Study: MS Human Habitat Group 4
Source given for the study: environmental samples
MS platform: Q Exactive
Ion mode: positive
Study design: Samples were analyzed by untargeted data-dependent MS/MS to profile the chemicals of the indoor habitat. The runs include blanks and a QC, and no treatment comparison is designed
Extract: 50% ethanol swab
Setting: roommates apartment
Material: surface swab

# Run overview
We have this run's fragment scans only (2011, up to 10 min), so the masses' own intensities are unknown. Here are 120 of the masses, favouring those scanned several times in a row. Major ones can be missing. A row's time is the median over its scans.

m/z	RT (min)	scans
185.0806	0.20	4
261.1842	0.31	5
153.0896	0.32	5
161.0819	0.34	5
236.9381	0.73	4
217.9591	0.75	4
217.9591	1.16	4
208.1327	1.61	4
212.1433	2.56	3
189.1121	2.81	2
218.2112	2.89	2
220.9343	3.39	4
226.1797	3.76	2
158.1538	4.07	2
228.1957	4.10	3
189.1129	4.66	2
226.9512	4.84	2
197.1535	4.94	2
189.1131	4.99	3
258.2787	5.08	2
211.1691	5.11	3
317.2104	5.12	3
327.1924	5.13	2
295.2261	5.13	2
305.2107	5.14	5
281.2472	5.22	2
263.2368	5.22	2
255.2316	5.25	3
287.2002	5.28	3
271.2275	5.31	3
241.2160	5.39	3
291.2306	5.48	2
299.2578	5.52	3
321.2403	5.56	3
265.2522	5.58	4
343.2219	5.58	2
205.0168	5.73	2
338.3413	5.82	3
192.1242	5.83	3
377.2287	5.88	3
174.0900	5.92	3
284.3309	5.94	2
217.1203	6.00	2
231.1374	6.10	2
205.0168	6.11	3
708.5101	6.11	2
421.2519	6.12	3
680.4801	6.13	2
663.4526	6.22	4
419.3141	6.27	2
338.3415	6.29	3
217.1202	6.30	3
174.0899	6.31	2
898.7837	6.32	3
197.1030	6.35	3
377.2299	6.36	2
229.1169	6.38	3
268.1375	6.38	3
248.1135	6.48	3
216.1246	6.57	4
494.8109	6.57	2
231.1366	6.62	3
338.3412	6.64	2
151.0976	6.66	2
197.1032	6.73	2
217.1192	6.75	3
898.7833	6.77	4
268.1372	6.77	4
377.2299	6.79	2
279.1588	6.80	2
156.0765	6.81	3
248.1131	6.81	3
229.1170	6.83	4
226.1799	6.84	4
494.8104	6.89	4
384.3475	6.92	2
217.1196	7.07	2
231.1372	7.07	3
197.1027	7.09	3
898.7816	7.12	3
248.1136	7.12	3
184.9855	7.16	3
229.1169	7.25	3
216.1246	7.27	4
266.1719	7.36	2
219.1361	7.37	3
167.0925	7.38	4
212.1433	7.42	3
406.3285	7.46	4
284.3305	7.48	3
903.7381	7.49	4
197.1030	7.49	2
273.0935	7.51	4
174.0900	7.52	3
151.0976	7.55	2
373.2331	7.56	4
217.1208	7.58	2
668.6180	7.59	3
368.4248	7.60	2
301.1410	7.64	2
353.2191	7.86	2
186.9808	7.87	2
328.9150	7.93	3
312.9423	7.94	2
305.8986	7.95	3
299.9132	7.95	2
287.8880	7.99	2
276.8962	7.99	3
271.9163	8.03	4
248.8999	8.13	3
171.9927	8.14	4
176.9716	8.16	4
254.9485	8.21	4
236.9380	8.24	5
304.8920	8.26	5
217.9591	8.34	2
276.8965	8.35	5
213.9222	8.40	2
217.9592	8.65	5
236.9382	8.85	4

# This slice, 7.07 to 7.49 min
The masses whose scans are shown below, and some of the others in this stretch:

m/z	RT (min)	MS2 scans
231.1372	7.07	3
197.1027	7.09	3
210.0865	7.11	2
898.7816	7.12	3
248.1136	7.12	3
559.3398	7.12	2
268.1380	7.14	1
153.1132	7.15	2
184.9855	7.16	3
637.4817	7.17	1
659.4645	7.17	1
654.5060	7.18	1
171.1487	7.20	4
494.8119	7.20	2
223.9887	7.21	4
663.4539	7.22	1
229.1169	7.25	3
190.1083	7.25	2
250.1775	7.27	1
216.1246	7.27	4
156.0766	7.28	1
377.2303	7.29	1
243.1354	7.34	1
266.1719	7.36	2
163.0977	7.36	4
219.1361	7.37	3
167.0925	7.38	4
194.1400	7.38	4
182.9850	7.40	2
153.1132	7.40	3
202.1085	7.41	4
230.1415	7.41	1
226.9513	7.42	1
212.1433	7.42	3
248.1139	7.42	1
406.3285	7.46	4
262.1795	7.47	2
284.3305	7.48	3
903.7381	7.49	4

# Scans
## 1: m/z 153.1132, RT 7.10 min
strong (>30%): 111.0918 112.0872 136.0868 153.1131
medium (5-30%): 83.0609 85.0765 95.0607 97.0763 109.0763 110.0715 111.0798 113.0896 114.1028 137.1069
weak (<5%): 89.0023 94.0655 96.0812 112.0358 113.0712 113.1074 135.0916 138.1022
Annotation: Composition C7H13N4+; not identified further.

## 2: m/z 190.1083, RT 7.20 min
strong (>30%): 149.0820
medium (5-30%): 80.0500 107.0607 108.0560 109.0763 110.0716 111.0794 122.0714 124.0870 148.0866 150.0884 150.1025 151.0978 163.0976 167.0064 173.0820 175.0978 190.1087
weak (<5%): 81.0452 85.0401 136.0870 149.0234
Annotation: Assigned product ions: 149.0820 C7H9N4+, 148.0866 C8H10N3+, 110.0716 C5H8N3+, 107.0607 C6H7N2+. Composition C9H12N5+; not identified further.

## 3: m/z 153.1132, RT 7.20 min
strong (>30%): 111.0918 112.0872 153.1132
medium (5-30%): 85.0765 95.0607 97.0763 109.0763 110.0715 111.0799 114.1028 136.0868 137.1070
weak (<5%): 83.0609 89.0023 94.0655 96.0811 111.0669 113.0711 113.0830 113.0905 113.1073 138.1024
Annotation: Composition C7H13N4+; not identified further.

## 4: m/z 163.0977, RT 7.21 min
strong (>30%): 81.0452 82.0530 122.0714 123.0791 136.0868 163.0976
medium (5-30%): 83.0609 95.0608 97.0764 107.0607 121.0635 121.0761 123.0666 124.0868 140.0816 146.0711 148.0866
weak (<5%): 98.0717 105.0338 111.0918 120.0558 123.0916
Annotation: Composition C8H11N4+; not identified further.

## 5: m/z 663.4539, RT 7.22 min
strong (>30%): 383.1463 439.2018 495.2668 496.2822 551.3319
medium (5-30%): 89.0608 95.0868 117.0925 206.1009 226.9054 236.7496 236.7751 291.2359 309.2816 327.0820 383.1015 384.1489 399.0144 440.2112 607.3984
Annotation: Ion formula probably C42H64O4P+. This spectrum alone may not be enough to confirm it.

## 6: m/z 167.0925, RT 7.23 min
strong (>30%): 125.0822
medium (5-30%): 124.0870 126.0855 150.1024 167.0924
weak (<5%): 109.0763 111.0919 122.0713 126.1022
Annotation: Composition C7H11N4O+; not identified further. Class: Organonitrogen compounds.

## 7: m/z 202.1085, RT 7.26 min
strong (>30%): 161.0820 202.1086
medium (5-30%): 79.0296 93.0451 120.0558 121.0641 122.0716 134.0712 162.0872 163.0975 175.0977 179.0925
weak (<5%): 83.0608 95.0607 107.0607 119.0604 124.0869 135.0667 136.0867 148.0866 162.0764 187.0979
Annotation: Assigned ions: 161.0820 C8H9N4+, 134.0712 C7H8N3+, 120.0558 C6H6N3+, 93.0451 C5H5N2+. Composition C10H12N5+; not identified further.

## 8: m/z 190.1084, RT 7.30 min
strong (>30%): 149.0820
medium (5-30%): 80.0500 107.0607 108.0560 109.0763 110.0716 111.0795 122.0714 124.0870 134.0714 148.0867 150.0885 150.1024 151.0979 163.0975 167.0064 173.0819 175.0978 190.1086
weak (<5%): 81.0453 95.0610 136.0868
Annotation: Composition C9H12N5+; not identified further.

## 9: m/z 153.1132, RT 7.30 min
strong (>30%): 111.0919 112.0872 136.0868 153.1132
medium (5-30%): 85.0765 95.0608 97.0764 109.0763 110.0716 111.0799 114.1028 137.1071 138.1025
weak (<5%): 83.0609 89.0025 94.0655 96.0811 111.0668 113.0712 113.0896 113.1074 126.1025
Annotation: Composition C7H13N4+; not identified further.

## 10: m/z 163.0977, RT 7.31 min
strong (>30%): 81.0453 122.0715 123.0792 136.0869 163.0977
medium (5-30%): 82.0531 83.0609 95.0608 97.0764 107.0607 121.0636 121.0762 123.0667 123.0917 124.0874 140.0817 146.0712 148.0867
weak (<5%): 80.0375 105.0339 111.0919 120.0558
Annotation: Peaks explained: 136.0869 C7H10N3+, 122.0715 C6H8N3+. Composition C8H11N4+; not identified further.

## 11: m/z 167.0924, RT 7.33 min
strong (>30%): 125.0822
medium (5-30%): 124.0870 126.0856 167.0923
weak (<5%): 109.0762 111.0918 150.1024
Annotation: Composition C7H11N4O+; not identified further. Class: Organonitrogen compounds.

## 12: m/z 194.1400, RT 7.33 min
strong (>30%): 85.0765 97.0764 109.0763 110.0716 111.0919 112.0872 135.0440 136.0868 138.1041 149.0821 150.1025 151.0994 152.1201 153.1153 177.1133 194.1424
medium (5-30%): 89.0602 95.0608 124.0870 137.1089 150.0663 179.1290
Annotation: Composition C9H16N5+; not identified further.

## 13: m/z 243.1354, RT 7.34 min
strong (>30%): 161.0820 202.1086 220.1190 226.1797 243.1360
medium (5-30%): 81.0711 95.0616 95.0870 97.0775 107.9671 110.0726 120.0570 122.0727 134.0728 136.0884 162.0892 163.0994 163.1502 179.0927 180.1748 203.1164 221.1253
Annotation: Composition C12H15N6+; not identified further. This ion alone may not settle the call.

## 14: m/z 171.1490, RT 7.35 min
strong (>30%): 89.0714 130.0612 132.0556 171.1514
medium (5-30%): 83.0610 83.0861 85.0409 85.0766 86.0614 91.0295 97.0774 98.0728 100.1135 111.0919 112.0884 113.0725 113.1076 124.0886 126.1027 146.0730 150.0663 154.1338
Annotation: Small ions: 126.1027 C6H12N3+, 113.1076 C6H13N2+, 111.0919 C6H11N2+, 89.0714 C3H9N2O+, 83.0861 C6H11+.

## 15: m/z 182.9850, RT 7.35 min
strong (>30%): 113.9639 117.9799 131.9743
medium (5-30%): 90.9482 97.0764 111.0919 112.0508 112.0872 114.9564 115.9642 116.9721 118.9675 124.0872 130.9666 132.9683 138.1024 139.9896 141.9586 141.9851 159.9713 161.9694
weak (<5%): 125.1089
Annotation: Reads as inorganic or metal-containing ion.

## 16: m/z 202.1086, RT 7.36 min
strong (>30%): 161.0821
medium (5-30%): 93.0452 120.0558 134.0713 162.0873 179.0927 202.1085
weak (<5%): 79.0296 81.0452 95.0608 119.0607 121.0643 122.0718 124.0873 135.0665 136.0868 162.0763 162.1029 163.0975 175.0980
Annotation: Composition C10H12N5+; not identified further.

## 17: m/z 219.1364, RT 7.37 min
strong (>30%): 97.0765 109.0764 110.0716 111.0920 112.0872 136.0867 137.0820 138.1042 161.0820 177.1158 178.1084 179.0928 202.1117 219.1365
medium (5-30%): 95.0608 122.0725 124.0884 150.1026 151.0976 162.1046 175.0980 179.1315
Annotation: The ion at 110.0716 would be the monomer if this is a proton-bound dimer. Neutral losses: NH3 to 202.1117. Small ions: 136.0867 C7H10N3+, 112.0872 C5H10N3+, 111.0920 C6H11N2+, 110.0716 C5H8N3+, 97.0765 C5H9N2+. Commonly read as 110.0716 (histidine immonium), though other structures fit.

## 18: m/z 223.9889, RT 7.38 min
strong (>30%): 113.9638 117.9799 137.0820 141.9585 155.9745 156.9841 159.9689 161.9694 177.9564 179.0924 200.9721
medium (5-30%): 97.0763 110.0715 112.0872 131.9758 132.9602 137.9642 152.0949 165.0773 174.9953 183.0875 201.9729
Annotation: Reads as inorganic or metal-containing ion. This scan alone may not settle the call.

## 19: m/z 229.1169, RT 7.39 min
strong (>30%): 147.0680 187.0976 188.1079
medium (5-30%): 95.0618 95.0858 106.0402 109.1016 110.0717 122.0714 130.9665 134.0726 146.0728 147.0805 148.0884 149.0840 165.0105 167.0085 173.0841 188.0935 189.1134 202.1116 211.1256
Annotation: Small ions: 122.0714 C6H8N3+, 110.0717 C5H8N3+, 106.0402 C5H4N3+, 95.0858 C7H11+.

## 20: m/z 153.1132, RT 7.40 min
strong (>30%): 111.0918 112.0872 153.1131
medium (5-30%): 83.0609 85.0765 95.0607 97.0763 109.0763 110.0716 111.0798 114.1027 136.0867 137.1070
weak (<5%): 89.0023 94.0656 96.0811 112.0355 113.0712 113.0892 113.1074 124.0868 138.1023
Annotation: Fragments: 136.0867 C7H10N3+, 112.0872 C5H10N3+, 111.0918 C6H11N2+, 110.0716 C5H8N3+. Composition C7H13N4+; not identified further.

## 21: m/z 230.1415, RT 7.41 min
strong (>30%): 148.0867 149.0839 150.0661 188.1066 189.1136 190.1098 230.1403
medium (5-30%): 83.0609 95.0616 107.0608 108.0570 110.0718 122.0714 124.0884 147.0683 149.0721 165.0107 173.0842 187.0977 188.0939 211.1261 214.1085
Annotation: Small ions: 148.0867 C8H10N3+, 122.0714 C6H8N3+, 107.0608 C6H7N2+, 83.0609 C4H7N2+.

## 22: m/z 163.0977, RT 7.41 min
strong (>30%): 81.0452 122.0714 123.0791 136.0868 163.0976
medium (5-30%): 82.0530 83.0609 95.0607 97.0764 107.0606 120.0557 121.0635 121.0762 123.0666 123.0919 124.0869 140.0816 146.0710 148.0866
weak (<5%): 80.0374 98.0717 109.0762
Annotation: Fragment formulas: 136.0868 C7H10N3+, 122.0714 C6H8N3+, 83.0609 C4H7N2+, 81.0452 C4H5N2+. Composition C8H11N4+; not identified further.

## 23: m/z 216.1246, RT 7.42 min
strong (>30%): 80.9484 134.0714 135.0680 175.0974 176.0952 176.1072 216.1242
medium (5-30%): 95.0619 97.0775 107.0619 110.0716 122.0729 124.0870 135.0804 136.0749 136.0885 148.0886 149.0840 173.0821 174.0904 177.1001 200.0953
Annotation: Ion formula probably C11H14N5+. This spectrum alone may not be enough to confirm it.

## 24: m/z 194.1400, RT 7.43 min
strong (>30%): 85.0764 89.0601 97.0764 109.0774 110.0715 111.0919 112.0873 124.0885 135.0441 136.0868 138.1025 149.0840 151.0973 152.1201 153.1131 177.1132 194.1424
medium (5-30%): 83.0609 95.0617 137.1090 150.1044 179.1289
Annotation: Neutral losses: NH3 to 177.1132. Composition C9H16N5+; not identified further.

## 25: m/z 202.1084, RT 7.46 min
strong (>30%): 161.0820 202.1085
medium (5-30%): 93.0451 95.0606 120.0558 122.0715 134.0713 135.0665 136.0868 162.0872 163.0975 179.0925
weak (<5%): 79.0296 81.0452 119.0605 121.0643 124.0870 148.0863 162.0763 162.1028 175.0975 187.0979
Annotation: Composition C10H12N5+; not identified further.

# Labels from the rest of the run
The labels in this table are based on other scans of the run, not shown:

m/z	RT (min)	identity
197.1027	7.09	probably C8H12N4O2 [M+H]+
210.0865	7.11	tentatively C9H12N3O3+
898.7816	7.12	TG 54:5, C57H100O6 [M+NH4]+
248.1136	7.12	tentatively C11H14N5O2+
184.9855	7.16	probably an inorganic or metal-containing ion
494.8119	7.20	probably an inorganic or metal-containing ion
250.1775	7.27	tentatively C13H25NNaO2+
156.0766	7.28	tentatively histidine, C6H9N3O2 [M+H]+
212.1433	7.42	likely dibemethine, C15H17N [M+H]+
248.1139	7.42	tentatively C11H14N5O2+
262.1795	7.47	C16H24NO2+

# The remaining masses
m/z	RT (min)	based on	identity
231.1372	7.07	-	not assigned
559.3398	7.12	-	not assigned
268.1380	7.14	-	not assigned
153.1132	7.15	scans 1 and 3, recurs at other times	C7H13N4+ (perhaps background, or a peak's tail)
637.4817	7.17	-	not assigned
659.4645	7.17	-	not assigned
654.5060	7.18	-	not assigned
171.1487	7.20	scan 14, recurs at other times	not assigned (perhaps background, or a peak's tail)
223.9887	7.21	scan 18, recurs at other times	probably an inorganic or metal-containing ion (perhaps background, or a peak's tail)
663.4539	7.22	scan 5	tentatively C42H64O4P+
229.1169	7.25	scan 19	not assigned
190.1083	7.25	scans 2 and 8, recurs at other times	C9H12N5+ (perhaps background, or a peak's tail)
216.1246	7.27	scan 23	tentatively C11H14N5+
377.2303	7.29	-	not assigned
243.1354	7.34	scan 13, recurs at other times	probably C12H15N6+ (perhaps background, or a peak's tail)
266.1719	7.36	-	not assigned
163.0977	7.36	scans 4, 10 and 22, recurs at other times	C8H11N4+ (perhaps background, or a peak's tail)
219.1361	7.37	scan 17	not assigned
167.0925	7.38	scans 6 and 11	C7H11N4O+
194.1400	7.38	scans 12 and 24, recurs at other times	C9H16N5+ (perhaps background, or a peak's tail)
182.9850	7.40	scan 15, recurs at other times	probably an inorganic or metal-containing ion (perhaps background, or a peak's tail)
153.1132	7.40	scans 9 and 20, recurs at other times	C7H13N4+ (perhaps background, or a peak's tail)
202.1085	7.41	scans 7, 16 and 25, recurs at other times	C10H12N5+ (perhaps background, or a peak's tail)
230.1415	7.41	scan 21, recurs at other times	not assigned (perhaps background, or a peak's tail)
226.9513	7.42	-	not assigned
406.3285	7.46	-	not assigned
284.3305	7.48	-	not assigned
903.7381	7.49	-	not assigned